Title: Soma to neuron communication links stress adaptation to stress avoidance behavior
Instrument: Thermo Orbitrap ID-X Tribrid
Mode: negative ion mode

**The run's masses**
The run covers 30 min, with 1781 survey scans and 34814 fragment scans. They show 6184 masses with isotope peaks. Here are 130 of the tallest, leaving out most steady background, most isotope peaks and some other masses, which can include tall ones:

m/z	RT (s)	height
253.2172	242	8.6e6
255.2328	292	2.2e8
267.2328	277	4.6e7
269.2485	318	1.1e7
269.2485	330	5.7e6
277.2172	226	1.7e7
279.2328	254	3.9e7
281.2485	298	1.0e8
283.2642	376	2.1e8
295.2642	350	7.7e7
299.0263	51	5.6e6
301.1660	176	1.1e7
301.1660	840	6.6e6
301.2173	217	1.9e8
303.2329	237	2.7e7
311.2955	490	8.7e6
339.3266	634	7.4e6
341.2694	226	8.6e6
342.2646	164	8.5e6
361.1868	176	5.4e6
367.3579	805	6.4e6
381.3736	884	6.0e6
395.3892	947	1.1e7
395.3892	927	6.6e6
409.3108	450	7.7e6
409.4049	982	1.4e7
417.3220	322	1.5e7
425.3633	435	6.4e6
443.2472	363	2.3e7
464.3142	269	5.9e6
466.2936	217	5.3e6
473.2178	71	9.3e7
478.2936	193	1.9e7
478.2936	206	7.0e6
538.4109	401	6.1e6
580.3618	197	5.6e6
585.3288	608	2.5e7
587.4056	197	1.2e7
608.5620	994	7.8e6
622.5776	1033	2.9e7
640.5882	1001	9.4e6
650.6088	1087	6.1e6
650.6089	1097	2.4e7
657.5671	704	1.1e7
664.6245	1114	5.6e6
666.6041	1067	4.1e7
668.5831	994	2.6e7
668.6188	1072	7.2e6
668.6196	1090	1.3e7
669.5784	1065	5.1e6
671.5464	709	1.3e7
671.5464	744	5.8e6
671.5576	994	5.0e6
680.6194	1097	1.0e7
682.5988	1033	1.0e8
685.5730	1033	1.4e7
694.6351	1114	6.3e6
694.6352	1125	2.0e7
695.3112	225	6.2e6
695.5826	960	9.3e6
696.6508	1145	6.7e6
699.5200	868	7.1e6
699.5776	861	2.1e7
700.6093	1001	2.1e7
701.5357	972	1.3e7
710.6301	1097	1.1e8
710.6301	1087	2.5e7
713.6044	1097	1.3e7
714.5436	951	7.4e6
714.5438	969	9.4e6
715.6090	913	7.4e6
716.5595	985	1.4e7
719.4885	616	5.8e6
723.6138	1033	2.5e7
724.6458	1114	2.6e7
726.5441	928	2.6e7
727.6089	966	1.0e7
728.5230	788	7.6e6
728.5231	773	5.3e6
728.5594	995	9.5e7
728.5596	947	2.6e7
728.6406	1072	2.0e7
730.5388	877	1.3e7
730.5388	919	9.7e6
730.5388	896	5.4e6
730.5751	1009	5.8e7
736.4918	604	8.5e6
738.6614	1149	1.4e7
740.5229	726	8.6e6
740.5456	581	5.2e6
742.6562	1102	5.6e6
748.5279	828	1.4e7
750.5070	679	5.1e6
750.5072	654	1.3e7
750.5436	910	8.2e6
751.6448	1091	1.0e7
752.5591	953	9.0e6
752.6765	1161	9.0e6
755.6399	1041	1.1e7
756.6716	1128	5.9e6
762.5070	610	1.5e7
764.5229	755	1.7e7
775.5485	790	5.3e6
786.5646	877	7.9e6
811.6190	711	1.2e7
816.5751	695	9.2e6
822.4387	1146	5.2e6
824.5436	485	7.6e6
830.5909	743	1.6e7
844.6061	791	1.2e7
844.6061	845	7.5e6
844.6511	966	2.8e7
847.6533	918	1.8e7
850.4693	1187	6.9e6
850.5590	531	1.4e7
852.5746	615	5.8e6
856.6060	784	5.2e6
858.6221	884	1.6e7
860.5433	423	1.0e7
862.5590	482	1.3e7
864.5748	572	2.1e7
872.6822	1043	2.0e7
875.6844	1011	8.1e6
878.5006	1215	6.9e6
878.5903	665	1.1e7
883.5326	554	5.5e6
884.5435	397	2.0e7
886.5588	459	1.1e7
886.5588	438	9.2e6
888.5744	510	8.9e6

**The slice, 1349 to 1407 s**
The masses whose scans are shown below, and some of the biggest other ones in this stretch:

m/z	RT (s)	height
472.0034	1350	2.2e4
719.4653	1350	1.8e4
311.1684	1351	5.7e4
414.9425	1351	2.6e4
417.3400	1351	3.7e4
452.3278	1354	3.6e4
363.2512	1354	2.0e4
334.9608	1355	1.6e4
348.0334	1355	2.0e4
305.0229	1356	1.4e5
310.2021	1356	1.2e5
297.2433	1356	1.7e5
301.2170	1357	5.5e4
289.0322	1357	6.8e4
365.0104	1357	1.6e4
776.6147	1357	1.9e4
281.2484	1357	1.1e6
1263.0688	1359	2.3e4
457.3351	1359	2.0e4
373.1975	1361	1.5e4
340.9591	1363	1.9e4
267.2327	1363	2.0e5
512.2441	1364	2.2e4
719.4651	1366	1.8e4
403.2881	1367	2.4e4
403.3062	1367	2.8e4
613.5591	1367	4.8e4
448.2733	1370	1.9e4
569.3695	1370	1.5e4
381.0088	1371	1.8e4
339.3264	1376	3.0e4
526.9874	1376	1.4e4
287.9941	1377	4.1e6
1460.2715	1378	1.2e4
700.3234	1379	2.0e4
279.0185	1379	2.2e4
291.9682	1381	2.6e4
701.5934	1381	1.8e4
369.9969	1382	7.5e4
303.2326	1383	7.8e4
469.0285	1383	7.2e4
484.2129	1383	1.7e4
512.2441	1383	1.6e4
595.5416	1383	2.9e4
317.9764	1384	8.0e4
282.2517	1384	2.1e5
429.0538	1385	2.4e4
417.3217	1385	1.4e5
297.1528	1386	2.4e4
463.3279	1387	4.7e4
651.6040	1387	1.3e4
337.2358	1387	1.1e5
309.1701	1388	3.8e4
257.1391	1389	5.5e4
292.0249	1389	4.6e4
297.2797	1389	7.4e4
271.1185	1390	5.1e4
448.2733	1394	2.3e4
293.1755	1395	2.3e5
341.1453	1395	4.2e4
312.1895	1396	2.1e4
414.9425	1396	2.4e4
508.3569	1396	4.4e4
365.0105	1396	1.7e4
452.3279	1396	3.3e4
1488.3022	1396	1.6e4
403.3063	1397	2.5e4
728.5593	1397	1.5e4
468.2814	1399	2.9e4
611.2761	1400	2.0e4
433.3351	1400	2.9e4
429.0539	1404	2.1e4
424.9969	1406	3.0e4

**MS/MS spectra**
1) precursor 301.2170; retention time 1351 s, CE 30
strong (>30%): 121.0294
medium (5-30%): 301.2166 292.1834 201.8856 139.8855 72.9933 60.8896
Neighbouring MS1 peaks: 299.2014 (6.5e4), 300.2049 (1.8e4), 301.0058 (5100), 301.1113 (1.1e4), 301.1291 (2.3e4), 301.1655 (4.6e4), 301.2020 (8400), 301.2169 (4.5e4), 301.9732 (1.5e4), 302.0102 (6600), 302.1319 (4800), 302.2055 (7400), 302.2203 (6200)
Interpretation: Tentative composition C20H29O2-. (p = 0.73) The spectrum may be mixed.
Peaks:
  301.2166 precursor
  121.0294 C7H5O2-

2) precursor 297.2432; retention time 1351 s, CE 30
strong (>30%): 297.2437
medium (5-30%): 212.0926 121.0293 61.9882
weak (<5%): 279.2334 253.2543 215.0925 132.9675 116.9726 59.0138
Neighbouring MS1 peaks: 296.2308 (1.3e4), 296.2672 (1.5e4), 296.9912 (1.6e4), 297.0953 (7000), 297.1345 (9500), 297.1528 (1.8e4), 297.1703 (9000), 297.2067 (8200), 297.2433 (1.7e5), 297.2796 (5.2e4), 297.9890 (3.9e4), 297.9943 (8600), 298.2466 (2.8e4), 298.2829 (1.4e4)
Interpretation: Composition C18H33O3-; not identified further. The spectrum may be mixed.

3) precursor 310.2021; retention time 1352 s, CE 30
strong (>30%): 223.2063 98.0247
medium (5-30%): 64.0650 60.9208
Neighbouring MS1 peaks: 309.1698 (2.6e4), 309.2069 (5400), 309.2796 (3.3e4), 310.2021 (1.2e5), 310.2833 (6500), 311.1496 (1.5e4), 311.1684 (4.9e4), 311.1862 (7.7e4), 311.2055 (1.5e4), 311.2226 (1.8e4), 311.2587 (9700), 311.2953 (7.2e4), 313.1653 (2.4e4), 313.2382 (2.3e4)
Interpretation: Tentative composition C17H28NO4-. (p = 0.65).
Peaks:
  223.2063 C15H27O- loss of C2HNO3
  98.0247 C4H4NO2-

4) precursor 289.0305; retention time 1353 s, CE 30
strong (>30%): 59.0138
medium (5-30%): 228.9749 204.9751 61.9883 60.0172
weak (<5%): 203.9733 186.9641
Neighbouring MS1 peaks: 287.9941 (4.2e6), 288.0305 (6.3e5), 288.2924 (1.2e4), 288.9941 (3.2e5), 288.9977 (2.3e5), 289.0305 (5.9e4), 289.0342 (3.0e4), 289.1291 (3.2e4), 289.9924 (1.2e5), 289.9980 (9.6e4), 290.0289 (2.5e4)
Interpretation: Formula candidates: C9H9N2O9-, score 0.47. The spectrum may be mixed.

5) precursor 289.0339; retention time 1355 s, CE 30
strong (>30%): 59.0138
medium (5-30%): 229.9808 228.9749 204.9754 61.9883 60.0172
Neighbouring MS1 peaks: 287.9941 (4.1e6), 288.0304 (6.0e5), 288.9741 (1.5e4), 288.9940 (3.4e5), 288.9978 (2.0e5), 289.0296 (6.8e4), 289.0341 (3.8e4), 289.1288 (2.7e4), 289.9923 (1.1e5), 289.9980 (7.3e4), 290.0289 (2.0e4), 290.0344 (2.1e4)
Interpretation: Unassigned. The spectrum may be mixed.

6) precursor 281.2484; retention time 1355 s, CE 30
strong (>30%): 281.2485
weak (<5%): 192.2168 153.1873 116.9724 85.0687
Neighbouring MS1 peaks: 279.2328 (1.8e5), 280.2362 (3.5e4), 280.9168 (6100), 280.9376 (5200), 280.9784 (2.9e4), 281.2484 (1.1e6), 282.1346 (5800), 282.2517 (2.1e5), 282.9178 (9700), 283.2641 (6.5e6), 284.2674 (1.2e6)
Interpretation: Tentative composition C18H33O2-.

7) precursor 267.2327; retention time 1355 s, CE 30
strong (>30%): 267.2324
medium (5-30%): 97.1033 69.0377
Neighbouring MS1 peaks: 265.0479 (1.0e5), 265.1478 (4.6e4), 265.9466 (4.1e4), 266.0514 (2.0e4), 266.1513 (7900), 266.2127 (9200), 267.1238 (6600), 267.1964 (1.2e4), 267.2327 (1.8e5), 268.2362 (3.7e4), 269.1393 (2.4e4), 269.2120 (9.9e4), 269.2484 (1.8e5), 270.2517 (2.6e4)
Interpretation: Tentative composition C17H31O2-. This scan alone may not settle the call.

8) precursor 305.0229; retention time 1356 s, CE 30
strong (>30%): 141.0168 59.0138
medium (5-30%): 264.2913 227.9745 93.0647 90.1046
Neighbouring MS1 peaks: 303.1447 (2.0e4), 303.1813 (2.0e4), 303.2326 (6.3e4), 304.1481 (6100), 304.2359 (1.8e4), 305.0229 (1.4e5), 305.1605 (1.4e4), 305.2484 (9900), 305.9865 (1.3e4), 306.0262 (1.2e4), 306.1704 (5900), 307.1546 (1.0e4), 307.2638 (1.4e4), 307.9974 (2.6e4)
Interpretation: Reads as salt cluster ion (C8H12O8Na3-). (p = 0.97)

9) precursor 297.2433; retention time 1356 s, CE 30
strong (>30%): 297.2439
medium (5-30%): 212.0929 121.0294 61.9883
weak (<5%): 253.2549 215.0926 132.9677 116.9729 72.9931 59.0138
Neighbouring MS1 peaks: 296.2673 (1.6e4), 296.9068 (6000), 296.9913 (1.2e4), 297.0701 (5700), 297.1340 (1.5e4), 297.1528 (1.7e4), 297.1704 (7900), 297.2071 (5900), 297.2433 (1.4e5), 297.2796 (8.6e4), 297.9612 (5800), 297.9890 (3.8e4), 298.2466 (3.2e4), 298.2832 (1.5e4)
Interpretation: Composition C18H33O3-; not identified further. The spectrum may be mixed.

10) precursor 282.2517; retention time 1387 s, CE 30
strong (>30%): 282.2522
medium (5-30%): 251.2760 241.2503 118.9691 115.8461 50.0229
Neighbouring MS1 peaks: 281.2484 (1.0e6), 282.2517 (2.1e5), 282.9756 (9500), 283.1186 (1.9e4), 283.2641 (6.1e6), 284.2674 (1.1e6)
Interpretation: Tentative composition C18H33O2-. The selected precursor is its M+1 isotope peak.

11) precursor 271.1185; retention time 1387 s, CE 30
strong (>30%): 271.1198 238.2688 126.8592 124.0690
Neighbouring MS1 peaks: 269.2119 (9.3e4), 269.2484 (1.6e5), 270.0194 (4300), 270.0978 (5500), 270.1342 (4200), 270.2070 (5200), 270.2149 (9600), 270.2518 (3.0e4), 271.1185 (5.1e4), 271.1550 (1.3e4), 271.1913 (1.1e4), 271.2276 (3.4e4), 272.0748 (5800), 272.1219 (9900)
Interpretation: Tentative composition C13H19O6-. This scan alone may not settle the call. The spectrum may be mixed.

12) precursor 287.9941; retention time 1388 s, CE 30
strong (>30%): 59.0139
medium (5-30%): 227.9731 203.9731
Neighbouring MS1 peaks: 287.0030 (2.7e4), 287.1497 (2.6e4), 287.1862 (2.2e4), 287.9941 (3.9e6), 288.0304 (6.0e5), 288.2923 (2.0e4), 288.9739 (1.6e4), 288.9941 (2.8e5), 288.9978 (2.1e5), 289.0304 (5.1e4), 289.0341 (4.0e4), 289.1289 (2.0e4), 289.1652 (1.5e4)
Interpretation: Formula candidates: C8H8N3O5P2-, score 0.68. Top candidate: [M-H]- of C8H9N3O5P2. If C8H8N3O5P2-: peaks explained: 227.9731 C6H4N3O3P2-, 203.9731 C4H4N3O3P2-, 59.0139 C2H3O2-. Neutral losses: C2H4O2 to 227.9731.

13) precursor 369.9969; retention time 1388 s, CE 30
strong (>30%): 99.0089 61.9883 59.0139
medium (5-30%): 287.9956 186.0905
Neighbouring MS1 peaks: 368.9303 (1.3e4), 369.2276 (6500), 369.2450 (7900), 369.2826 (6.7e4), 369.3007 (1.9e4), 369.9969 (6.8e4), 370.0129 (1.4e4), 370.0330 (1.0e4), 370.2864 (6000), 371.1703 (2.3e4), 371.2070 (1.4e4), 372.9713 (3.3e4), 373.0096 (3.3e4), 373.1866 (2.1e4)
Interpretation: Unassigned. The spectrum may be mixed.

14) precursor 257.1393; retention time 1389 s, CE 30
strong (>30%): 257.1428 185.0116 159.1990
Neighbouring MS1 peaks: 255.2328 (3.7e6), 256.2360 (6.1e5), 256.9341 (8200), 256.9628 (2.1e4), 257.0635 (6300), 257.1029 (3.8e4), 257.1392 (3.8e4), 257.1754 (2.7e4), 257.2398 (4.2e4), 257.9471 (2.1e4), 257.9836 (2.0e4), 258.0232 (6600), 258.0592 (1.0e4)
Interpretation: Tentative composition C13H21O5-. This scan alone may not settle the call. The spectrum may be mixed.

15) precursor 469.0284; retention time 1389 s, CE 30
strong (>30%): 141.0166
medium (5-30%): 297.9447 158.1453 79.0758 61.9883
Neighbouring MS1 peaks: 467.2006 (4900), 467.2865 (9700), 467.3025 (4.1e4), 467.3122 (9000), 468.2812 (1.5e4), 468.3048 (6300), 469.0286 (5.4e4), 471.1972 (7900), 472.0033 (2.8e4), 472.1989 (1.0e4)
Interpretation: Reads as salt cluster ion (C12H18O12Na5-). This scan alone may not settle the call. (p = 0.90)

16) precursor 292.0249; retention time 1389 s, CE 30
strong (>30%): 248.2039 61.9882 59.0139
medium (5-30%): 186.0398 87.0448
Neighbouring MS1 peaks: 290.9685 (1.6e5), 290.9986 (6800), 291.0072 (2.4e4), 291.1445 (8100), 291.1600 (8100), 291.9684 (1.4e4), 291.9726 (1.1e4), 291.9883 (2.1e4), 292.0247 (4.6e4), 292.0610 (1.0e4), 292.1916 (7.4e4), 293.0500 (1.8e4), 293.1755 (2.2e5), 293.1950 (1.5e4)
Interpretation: Not annotated. The spectrum may be mixed.

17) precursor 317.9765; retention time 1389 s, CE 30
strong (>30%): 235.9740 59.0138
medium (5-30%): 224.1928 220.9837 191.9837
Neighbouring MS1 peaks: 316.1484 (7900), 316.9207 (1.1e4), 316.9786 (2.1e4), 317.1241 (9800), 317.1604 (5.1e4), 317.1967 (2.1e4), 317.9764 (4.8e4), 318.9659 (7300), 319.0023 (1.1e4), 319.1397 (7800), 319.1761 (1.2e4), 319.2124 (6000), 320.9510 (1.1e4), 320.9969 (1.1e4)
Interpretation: Reads as salt cluster ion (C6H11NO8PNaK-). This scan alone may not settle the call. (p = 0.93)

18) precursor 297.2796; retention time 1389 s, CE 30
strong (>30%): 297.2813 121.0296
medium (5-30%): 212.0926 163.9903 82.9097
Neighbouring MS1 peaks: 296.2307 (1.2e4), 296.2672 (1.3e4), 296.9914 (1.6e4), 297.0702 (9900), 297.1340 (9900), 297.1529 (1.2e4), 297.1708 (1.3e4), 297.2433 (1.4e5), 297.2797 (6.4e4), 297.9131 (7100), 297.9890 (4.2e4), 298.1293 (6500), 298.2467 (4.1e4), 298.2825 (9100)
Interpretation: Tentative composition C19H37O2-. The spectrum may be mixed.

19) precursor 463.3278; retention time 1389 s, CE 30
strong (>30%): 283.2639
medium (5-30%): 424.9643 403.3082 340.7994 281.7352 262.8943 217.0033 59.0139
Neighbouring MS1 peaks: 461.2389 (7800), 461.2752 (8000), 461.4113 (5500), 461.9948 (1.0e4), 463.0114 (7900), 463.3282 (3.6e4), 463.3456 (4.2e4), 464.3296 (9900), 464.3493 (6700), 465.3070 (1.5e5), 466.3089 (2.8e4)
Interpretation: Tentative composition C24H47O8-. Another ion of the same compound would help confirm this. (p = 0.84) The spectrum may be mixed.
Peaks:
  283.2639 C18H35O2-
  59.0139 C2H3O2-

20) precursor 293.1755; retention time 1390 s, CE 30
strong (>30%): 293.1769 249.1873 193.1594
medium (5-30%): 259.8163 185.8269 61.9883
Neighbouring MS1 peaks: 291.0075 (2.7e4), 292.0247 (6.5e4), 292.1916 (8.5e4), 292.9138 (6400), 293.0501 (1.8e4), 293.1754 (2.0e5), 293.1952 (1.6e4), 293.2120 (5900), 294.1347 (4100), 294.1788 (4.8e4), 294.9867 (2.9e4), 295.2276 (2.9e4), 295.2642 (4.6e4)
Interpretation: Composition C17H25O4-; not identified further. This scan alone may not settle the call. (p = 0.98).
Peaks:
  293.1769 precursor
  193.1594 C13H21O-

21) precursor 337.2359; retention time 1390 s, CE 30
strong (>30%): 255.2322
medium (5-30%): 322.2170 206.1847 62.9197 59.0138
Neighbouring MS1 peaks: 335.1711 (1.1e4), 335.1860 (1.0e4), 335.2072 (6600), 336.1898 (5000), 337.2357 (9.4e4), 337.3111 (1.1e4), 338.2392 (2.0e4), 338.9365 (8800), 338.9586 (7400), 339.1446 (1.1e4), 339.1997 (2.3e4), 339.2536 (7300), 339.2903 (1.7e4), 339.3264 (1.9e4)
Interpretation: Tentative composition C18H34NaO4-. Another ion of the same compound would help confirm this. (p = 0.86).
Peaks:
  255.2322 C16H31O2- loss of C2H3NaO2
  59.0138 C2H3O2-

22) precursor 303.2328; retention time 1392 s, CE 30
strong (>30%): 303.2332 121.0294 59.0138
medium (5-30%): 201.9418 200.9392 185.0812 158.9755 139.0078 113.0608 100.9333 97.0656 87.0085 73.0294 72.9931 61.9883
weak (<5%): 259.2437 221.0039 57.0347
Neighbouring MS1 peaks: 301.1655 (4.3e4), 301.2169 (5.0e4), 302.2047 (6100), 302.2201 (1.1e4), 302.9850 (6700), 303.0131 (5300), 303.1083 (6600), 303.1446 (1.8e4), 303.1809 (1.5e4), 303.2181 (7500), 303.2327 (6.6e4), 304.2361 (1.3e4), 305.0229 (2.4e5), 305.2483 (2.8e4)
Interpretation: Composition C20H31O2-; not identified further. (p = 0.97).
Peaks:
  303.2332 precursor
  259.2437 C19H31- loss of CO2
  121.0294 C7H5O2-
  113.0608 C6H9O2-
  97.0656 C6H9O-
  73.0294 C3H5O2-
  59.0138 C2H3O2-
  57.0347 C3H5O-

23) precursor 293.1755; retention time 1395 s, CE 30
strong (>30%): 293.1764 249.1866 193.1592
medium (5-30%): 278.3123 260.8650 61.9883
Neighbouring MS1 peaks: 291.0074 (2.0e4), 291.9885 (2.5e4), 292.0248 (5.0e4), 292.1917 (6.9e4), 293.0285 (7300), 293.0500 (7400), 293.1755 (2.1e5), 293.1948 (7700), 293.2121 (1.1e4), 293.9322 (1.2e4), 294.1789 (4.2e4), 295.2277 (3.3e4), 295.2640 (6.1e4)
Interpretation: Composition C17H25O4-; not identified further. (p = 1.00).
Peaks:
  293.1764 precursor
  249.1866 C16H25O2- loss of CO2
  193.1592 C13H21O-

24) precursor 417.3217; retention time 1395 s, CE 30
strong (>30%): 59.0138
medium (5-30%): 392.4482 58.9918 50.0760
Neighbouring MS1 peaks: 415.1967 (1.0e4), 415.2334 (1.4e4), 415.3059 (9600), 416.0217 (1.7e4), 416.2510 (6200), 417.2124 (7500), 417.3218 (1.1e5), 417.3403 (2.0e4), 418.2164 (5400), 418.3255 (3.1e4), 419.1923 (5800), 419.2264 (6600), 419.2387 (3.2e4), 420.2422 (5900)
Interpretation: Composition C23H45O6-; not identified further. (p = 0.93).
Peaks:
  59.0138 C2H3O2-

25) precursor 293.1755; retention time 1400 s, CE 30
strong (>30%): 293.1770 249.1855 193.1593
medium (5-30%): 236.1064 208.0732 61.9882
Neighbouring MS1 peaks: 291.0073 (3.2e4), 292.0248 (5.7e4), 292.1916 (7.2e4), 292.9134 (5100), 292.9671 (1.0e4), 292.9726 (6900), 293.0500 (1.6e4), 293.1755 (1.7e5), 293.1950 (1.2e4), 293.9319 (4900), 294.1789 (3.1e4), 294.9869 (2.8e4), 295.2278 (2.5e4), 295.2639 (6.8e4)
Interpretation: Composition C17H25O4-; not identified further. (p = 0.99).
Peaks:
  293.1770 precursor
  249.1855 C16H25O2- loss of CO2
  208.0732 C11H12O4-•
  193.1593 C13H21O-

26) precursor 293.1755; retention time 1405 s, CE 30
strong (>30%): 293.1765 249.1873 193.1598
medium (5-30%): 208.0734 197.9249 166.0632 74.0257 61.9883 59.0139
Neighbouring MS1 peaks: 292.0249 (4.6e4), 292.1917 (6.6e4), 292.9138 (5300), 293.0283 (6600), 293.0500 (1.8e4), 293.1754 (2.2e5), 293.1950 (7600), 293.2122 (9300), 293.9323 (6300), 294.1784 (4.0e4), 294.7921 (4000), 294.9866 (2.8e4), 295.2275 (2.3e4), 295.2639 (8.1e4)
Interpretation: Composition C17H25O4-; not identified further. (p = 0.99).
Peaks:
  293.1765 precursor
  208.0734 C11H12O4-•
  193.1598 C13H21O-
  166.0632 C9H10O3-•
  59.0139 C2H3O2-

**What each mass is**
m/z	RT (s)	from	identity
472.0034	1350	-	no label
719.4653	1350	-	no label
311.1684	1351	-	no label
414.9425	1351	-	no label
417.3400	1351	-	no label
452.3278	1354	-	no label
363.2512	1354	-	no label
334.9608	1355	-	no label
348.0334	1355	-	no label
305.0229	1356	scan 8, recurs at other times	probably a salt cluster ion (perhaps background, or a peak's tail)
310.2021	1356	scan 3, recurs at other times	tentatively C17H28NO4- (perhaps background, or a peak's tail)
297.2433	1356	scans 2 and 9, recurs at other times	probably C18H33O3- (the spectrum may be mixed) (perhaps background, or a peak's tail)
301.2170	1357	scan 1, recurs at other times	tentatively C20H29O2- (the spectrum may be mixed) (perhaps background, or a peak's tail)
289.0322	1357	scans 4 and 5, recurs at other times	no label (perhaps background, or a peak's tail)
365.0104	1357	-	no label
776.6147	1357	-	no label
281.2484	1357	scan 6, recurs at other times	tentatively C18H33O2- (perhaps background, or a peak's tail)
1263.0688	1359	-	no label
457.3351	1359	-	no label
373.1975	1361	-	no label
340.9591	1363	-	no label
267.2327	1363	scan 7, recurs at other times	tentatively C17H31O2- (perhaps background, or a peak's tail)
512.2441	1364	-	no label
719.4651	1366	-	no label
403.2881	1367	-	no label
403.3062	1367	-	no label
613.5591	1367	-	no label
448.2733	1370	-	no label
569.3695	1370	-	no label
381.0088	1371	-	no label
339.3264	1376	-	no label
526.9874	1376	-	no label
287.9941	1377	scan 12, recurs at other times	no label (perhaps background, or a peak's tail)
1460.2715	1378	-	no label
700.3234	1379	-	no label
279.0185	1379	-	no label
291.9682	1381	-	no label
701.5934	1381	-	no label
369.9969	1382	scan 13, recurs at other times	no label (perhaps background, or a peak's tail)
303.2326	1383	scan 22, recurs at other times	C20H31O2- (perhaps background, or a peak's tail)
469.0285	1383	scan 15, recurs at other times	probably a salt cluster ion (perhaps background, or a peak's tail)
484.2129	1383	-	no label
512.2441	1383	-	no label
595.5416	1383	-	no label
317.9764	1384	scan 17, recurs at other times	probably a salt cluster ion (perhaps background, or a peak's tail)
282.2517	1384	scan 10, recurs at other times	perhaps an isotope peak of C18H33O2- (perhaps background, or a peak's tail)
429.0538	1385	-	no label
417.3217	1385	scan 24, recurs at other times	C23H45O6- (perhaps background, or a peak's tail)
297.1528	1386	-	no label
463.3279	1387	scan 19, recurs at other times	tentatively C24H47O8- (the spectrum may be mixed) (perhaps background, or a peak's tail)
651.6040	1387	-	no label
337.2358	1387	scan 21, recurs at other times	tentatively C18H34NaO4- (perhaps background, or a peak's tail)
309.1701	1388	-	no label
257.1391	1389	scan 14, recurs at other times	tentatively C13H21O5- (the spectrum may be mixed) (perhaps background, or a peak's tail)
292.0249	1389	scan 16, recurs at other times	no label (perhaps background, or a peak's tail)
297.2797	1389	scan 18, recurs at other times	tentatively C19H37O2- (the spectrum may be mixed) (perhaps background, or a peak's tail)
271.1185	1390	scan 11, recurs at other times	tentatively C13H19O6- (the spectrum may be mixed) (perhaps background, or a peak's tail)
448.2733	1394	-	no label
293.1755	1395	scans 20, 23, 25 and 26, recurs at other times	probably C17H25O4- (perhaps background, or a peak's tail)
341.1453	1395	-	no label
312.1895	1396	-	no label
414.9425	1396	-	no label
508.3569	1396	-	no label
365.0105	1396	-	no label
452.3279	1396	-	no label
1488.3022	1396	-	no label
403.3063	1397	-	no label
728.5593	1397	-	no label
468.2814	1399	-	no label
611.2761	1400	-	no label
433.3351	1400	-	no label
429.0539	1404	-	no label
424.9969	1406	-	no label